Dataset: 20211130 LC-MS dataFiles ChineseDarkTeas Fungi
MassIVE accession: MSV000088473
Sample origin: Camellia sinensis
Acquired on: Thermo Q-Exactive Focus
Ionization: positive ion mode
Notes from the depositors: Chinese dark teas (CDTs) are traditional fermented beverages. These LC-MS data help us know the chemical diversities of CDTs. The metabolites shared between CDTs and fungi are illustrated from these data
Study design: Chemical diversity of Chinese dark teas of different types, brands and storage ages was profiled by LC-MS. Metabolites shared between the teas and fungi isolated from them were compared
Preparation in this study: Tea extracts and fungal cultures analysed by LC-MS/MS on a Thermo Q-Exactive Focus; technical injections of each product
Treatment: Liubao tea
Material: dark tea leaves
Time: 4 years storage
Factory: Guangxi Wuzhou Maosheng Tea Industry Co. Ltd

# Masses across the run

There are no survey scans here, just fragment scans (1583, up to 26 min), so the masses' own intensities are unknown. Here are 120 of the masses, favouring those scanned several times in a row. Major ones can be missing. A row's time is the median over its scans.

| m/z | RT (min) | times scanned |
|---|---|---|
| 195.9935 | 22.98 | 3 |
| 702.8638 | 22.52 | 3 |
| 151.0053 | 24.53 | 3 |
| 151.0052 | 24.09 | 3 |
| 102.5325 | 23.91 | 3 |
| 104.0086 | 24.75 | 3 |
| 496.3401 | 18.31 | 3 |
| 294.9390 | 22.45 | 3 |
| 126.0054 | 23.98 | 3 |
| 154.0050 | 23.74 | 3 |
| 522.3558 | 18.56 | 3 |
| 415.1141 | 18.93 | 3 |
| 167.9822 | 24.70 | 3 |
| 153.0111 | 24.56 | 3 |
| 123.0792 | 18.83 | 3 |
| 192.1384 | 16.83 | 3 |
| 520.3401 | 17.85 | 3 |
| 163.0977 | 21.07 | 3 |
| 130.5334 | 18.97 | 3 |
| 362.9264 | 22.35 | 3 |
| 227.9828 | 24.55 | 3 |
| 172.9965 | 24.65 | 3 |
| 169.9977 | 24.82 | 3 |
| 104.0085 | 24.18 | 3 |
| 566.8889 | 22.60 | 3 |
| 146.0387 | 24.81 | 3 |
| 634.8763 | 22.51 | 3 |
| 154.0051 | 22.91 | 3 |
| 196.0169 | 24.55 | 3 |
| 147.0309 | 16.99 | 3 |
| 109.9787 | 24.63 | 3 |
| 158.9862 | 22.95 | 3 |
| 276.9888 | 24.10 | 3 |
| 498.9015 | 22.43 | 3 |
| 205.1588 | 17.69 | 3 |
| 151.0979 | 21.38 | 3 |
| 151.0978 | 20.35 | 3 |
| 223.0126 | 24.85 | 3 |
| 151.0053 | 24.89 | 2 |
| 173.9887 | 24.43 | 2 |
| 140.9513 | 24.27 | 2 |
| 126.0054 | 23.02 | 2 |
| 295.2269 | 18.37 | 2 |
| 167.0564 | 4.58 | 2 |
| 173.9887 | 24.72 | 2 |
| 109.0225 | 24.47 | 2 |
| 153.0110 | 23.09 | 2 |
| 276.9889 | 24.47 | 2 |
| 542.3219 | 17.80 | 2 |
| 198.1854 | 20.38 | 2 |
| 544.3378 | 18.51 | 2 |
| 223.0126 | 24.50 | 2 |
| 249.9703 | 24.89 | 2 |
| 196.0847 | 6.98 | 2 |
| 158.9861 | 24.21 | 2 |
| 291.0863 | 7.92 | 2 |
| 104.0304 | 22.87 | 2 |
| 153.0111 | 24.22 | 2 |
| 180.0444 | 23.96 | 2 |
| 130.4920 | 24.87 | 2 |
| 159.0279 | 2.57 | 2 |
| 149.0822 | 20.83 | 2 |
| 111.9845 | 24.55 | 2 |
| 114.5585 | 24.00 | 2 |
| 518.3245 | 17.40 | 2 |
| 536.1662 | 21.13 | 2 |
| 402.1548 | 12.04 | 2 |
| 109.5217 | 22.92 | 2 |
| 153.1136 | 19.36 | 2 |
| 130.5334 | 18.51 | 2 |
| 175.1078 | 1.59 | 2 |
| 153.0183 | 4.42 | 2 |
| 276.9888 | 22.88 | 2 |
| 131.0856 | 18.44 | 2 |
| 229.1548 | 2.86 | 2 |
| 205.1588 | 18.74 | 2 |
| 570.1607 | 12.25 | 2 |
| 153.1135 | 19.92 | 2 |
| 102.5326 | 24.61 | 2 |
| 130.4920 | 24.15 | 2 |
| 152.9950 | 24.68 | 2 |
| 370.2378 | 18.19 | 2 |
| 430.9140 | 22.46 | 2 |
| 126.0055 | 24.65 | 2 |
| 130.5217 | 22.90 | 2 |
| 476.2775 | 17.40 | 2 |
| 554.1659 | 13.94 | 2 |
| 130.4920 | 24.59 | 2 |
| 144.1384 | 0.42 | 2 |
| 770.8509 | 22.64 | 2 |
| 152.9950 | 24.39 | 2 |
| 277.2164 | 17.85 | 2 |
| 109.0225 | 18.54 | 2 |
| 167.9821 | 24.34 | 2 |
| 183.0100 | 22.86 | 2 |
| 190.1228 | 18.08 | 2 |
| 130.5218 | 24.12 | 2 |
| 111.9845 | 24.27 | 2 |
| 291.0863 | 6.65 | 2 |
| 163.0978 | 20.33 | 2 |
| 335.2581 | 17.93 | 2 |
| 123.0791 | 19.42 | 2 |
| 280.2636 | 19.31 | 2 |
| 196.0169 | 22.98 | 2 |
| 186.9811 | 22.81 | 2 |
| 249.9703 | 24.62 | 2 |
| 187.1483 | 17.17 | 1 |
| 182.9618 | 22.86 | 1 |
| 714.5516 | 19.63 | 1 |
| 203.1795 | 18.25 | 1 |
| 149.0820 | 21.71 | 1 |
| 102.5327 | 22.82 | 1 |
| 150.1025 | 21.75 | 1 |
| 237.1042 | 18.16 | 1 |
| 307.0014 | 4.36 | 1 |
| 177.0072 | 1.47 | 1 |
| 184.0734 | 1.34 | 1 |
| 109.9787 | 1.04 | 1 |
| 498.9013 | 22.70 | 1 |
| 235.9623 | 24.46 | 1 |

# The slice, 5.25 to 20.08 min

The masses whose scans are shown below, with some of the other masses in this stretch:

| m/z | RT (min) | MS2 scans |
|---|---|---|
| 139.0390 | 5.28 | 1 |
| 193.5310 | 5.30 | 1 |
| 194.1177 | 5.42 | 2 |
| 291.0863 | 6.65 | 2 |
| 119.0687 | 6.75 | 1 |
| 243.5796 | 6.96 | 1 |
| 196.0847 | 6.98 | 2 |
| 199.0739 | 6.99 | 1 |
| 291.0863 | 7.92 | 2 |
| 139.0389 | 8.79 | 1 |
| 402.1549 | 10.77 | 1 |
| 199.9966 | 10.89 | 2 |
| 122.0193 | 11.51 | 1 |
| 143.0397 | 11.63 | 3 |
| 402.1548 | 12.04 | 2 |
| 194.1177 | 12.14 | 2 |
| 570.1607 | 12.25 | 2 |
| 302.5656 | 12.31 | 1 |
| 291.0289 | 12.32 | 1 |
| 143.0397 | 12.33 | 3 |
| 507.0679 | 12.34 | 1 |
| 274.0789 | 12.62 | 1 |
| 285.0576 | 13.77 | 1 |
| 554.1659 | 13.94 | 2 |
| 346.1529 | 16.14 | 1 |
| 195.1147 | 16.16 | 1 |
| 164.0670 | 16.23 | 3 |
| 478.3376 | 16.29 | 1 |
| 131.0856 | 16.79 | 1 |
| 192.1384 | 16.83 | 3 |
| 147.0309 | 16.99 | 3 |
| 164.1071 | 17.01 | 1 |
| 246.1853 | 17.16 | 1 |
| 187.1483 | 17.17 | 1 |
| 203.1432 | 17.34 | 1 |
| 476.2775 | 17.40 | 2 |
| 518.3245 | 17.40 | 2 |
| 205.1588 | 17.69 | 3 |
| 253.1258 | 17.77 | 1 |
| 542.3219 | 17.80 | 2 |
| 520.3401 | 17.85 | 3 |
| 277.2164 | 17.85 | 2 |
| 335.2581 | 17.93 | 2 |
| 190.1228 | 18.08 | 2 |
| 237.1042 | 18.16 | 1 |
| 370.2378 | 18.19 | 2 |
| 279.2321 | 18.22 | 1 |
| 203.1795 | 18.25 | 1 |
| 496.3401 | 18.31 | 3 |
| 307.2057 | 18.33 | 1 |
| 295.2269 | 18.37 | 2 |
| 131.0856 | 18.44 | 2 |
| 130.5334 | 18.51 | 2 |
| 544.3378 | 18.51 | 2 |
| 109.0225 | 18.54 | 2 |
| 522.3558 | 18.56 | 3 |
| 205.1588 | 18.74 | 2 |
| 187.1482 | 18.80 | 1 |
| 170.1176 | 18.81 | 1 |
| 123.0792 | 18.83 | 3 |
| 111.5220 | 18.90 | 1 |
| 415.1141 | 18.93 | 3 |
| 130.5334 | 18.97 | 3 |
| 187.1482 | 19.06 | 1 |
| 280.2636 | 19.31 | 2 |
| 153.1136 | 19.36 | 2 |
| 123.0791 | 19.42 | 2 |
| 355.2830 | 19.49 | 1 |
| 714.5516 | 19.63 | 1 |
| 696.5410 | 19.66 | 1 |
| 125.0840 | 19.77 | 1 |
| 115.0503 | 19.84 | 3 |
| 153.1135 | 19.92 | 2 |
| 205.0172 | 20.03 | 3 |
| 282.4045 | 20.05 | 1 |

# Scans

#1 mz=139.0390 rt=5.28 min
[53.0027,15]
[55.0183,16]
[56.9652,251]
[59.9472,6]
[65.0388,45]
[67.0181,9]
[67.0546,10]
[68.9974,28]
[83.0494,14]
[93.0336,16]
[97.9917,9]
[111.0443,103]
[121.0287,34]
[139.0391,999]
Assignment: Ion C7H7O3+, likely [M+H]+ of C7H6O3; structure open.

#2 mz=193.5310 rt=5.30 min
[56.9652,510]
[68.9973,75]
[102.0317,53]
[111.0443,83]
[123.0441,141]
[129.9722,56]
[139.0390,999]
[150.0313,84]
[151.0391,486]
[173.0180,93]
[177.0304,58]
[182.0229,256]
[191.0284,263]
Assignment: Unknown.

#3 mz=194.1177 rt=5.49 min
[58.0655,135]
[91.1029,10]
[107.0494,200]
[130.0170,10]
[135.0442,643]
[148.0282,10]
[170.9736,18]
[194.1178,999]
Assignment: Ion C11H16NO2+, likely [M]+ of C11H16NO2; structure open.
Chance of each structure for C11H16NO2 [M]+:
- (4-carboxyphenyl)methyl-trimethylazanium, C[N+](C)(C)Cc1ccc(C(=O)O)cc1, p=52%
- (3-carboxyphenyl)methyl-trimethylazanium, C[N+](C)(C)Cc1cccc(C(=O)O)c1, p=6%
- none of these, p=42%
Fragment ions:
- 194.1178: C11H16NO2+ (precursor)
- 135.0442: C8H7O2+ (C3H9N lost)
- 107.0494: C7H7O+ (C4H9NO lost)
- 58.0655: C3H8N+

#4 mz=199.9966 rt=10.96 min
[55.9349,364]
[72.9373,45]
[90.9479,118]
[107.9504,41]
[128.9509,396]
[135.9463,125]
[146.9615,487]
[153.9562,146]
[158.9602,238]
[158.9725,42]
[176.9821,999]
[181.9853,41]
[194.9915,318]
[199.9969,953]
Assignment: Likely inorganic or metal-containing ion.

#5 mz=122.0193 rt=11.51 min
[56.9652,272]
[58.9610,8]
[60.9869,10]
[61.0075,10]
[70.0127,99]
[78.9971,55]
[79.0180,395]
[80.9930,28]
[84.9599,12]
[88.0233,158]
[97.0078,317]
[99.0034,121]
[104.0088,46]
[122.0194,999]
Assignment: Precursor loses H2O to 104.0088.

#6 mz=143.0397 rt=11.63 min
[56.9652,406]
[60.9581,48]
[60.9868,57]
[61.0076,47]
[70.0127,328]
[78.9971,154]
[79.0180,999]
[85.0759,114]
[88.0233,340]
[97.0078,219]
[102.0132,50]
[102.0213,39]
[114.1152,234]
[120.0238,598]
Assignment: No confident match or formula.

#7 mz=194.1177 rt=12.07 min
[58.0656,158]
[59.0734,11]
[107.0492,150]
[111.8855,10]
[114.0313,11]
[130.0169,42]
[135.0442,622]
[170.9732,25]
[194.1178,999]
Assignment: Ion C11H16NO2+, likely [M]+ of C11H16NO2; structure open.
Chance of each structure for C11H16NO2 [M]+:
- (4-carboxyphenyl)methyl-trimethylazanium, C[N+](C)(C)Cc1ccc(C(=O)O)cc1, p=52%
- (3-carboxyphenyl)methyl-trimethylazanium, C[N+](C)(C)Cc1cccc(C(=O)O)c1, p=6%
- none of these, p=42%
Fragment ions:
- 194.1178: C11H16NO2+ (precursor)
- 135.0442: C8H7O2+ (C3H9N lost)
- 107.0492: C7H7O+ (C4H9NO lost)
- 58.0656: C3H8N+

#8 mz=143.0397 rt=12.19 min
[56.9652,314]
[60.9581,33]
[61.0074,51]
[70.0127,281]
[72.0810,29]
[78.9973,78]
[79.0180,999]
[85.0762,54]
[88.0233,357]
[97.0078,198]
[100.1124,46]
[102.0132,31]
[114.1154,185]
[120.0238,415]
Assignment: No annotation.

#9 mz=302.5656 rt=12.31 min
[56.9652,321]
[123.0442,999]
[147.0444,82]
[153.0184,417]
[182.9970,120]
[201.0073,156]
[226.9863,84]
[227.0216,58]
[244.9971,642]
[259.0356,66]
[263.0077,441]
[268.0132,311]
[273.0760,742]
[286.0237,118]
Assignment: No annotation.

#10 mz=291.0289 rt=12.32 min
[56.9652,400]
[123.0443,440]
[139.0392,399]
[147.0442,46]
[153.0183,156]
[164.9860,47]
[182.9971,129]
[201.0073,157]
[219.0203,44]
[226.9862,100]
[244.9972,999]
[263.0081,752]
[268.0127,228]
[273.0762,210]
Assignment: Low-mass fragments fit 139.0392 C7H7O3+, 123.0443 C7H7O2+.

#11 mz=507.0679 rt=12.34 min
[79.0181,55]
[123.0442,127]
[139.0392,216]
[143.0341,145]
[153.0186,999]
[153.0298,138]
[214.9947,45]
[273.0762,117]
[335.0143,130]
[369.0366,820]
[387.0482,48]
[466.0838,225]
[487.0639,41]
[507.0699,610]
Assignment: Low-mass fragments fit 153.0298 C6H5N2O3+, 143.0341 C6H7O4+, 139.0392 C7H7O3+, 123.0442 C7H7O2+, 79.0181 C5H3O+.

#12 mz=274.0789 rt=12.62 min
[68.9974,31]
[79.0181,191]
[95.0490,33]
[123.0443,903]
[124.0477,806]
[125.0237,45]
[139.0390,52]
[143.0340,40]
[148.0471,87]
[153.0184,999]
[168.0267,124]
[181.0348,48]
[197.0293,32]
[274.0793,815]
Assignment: Tentative composition C15H13O5+. What was isolated is the M+1 isotope of that ion.

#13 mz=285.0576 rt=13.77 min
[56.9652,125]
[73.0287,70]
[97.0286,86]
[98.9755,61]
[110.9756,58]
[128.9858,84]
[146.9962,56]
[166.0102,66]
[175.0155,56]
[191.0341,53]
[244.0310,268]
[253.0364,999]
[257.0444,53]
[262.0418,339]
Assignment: Likely metal adduct ion.

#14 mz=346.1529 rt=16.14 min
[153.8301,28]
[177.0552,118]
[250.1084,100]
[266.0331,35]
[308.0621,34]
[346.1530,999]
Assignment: Likely neoechinulin A, C=CC(C)(C)c1[nH]c2ccccc2c1C=C1NC(=O)C(C)NC1=O (C19H21N3O2, [M+Na]+). Likely class: Carboxylic acids and derivatives. Another ion of the same compound would help confirm this.
Fragment ions:
- 346.1530: C19H21N3NaO2+ (precursor)
- 250.1084: C14H15N2NaO+•
- 177.0552: C11H8NNa+•

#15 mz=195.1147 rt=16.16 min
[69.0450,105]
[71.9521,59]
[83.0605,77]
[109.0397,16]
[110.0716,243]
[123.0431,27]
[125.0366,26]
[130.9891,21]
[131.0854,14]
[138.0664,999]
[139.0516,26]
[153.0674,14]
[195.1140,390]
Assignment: Tentative composition C8H20O3P+. The call may need more than this one scan.

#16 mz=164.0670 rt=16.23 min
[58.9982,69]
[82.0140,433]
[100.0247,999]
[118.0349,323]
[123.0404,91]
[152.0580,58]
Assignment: Probably not a sample metabolite as such: magnesium adduct ion, MgC6H10N3O+.

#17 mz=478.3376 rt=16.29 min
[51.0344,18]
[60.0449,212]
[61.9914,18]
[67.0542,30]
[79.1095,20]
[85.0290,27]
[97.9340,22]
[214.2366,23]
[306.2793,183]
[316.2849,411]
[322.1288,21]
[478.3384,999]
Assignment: Tentative composition C24H48NO8+.
Fragment ions:
- 478.3384: C24H48NO8+ (precursor)
- 316.2849: C18H38NO3+
- 85.0290: C4H5O2+
- 67.0542: C5H7+
- 60.0449: C2H6NO+

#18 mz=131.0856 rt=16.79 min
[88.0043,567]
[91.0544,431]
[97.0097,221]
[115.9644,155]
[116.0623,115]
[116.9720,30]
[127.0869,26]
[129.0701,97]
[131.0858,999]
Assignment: Tentative composition C10H11+.

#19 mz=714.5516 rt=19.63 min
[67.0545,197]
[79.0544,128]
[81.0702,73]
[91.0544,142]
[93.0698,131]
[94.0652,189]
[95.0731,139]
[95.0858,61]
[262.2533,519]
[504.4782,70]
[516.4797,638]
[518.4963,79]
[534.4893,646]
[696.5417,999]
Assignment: Tentatively the lipid HexCer 34:2;O3 (C40H75NO9, [M+H]+).
Fragment ions:
- 696.5417: C40H74NO8+ (H2O lost)
- 534.4893: C34H64NO3+
- 516.4797: C34H62NO2+
- 504.4782: C33H62NO2+
- 262.2533: C18H32N+
- 95.0858: C7H11+
- 94.0652: C6H8N+
- 93.0698: C7H9+
- 91.0544: C7H7+
- 81.0702: C6H9+
- 79.0544: C6H7+
- 67.0545: C5H7+

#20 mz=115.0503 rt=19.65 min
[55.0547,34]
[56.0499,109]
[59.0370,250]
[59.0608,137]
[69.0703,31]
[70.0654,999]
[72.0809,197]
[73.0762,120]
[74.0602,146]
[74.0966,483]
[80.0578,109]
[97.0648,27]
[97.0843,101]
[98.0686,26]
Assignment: Tentative composition C4H7N2O2+.

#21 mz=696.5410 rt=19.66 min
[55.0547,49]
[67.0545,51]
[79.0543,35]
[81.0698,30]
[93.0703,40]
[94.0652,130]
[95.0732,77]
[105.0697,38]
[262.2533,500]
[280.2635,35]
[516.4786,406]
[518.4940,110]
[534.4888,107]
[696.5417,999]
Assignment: Elutes with scan 19, and together they fit one molecule, C40H75NO9, as [M+H]+ there and [M+H-H2O]+ here. Without that clue: Tentatively the lipid HexCer 34:3;O2 (C40H73NO8, [M+H]+).
Fragment ions:
- 696.5417: C40H74NO8+ (precursor)
- 534.4888: C34H64NO3+
- 518.4940: C34H64NO2+
- 516.4786: C34H62NO2+
- 280.2635: C18H34NO+
- 262.2533: C18H32N+
- 105.0697: C8H9+
- 94.0652: C6H8N+
- 93.0703: C7H9+
- 81.0698: C6H9+
- 79.0543: C6H7+
- 67.0545: C5H7+
- 55.0547: C4H7+

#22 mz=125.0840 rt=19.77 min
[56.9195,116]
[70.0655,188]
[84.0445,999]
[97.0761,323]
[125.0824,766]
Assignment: Ion C5H9N4+, likely [M+H]+ of C5H8N4; structure open.

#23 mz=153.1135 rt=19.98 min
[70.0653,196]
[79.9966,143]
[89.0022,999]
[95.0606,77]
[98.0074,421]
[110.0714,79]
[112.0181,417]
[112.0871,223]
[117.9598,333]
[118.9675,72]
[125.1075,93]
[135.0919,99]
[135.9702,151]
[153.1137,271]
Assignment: Tentative composition C7H13N4+. Some main peaks are unassigned, so the spectrum may be mixed.

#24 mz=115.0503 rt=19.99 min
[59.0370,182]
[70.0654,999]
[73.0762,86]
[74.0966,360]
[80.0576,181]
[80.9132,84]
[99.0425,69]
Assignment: Ion formula C4H7N2O2+; adduct and structure open.

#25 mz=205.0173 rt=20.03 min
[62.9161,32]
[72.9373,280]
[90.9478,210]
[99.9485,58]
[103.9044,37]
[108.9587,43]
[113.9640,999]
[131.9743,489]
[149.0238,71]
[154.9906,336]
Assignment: Likely inorganic or metal-containing ion.

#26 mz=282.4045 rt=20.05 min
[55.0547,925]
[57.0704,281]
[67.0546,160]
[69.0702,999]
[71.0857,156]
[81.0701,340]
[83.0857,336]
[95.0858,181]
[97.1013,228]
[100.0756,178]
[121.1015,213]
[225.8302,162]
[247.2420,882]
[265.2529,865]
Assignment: Low-mass fragments fit 81.0701 C6H9+, 71.0857 C5H11+, 69.0702 C5H9+, 67.0546 C5H7+, 57.0704 C4H9+, 55.0547 C4H7+.

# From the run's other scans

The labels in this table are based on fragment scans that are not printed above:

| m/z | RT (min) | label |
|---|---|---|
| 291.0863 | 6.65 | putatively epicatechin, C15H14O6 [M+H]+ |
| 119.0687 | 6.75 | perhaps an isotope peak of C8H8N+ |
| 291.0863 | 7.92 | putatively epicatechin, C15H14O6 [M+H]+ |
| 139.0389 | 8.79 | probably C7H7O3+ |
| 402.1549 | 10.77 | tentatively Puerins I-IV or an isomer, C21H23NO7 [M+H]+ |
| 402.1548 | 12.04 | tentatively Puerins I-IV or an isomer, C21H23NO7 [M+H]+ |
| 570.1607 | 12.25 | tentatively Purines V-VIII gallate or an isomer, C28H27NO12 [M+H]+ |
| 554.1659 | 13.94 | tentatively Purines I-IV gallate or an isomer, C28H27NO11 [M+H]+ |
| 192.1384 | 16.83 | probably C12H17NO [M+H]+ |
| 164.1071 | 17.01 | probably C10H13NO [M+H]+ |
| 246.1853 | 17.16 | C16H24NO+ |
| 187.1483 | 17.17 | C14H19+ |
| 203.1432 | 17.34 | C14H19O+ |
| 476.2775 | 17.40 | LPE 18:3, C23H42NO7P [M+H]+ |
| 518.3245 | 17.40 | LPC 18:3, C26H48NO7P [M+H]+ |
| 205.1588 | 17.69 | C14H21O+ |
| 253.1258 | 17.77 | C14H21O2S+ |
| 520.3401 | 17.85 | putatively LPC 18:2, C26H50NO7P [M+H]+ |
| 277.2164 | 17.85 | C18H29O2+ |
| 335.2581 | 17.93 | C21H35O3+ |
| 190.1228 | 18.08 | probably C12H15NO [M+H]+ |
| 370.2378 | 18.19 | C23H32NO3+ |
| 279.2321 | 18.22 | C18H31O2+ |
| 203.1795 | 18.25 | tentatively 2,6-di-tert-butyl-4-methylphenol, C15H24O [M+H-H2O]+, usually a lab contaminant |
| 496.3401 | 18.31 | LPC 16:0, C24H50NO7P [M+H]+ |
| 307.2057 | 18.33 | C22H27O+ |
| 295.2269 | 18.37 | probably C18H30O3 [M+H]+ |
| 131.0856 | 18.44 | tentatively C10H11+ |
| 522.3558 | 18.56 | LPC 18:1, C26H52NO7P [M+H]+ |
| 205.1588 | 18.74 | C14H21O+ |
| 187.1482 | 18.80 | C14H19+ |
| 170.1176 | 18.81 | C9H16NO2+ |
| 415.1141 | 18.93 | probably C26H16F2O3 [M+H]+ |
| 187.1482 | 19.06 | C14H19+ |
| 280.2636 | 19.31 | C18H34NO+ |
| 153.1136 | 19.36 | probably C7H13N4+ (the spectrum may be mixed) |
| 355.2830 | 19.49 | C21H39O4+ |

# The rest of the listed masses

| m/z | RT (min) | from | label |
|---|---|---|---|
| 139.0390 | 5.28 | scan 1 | probably C7H6O3 [M+H]+ |
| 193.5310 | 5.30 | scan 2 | unknown |
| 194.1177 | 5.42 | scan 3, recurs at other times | probably C11H16NO2 [M]+ (perhaps background, or a peak's tail) |
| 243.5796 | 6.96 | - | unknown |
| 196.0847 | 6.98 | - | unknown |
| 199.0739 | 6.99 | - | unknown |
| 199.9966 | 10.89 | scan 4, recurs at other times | probably an inorganic or metal-containing ion (perhaps background, or a peak's tail) |
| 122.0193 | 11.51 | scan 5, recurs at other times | unknown (perhaps background, or a peak's tail) |
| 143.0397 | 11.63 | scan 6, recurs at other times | unknown (perhaps background, or a peak's tail) |
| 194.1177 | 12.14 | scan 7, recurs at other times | probably C11H16NO2 [M]+ (perhaps background, or a peak's tail) |
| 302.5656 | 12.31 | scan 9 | unknown |
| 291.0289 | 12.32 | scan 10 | unknown |
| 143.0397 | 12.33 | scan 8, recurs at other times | unknown (perhaps background, or a peak's tail) |
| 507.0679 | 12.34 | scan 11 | unknown |
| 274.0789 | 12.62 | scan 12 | perhaps an isotope peak of C15H13O5+ |
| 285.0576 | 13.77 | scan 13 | probably a metal adduct ion |
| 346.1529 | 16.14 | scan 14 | likely neoechinulin A, C19H21N3O2 [M+Na]+ |
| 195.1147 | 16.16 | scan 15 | tentatively C8H20O3P+ |
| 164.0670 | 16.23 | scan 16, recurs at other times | probably a magnesium adduct ion (perhaps background, or a peak's tail) |
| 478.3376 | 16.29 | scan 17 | tentatively C24H48NO8+ |
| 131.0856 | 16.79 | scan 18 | tentatively C10H11+ |
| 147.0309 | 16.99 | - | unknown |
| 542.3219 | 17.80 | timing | probably [M+Na]+ of the molecule that gives 520.3401 (putatively LPC 18:2) |
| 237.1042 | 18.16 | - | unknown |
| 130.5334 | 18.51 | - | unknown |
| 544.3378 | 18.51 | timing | probably [M+Na]+ of the molecule that gives 522.3558 (LPC 18:1) |
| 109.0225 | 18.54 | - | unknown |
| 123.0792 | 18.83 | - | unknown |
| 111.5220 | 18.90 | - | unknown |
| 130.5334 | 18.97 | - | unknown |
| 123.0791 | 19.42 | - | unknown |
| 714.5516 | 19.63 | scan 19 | tentatively HexCer 34:2;O3, C40H75NO9 [M+H]+ |
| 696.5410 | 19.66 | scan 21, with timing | tentatively HexCer 34:3;O2, C40H73NO8 [M+H]+, though it may just be [M+H-H2O]+ of the molecule that gives 714.5516 (tentatively HexCer 34:2;O3) |
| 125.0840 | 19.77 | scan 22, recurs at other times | probably C5H8N4 [M+H]+ (perhaps background, or a peak's tail) |
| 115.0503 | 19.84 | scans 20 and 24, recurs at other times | tentatively C4H7N2O2+ (perhaps background, or a peak's tail) |
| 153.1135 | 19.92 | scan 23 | tentatively C7H13N4+ (the spectrum may be mixed) |
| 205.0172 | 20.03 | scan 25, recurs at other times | probably an inorganic or metal-containing ion (perhaps background, or a peak's tail) |
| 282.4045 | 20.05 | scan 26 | unknown |

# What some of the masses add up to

- At 17.85 min, 2 masses probably come from one molecule, putatively LPC 18:2 (C26H50NO7P): 520.3401 [M+H]+ and 542.3219 [M+Na]+.
- At 18.56 min, 2 masses probably come from one molecule, LPC 18:1 (C26H52NO7P): 522.3558 [M+H]+ and 544.3378 [M+Na]+.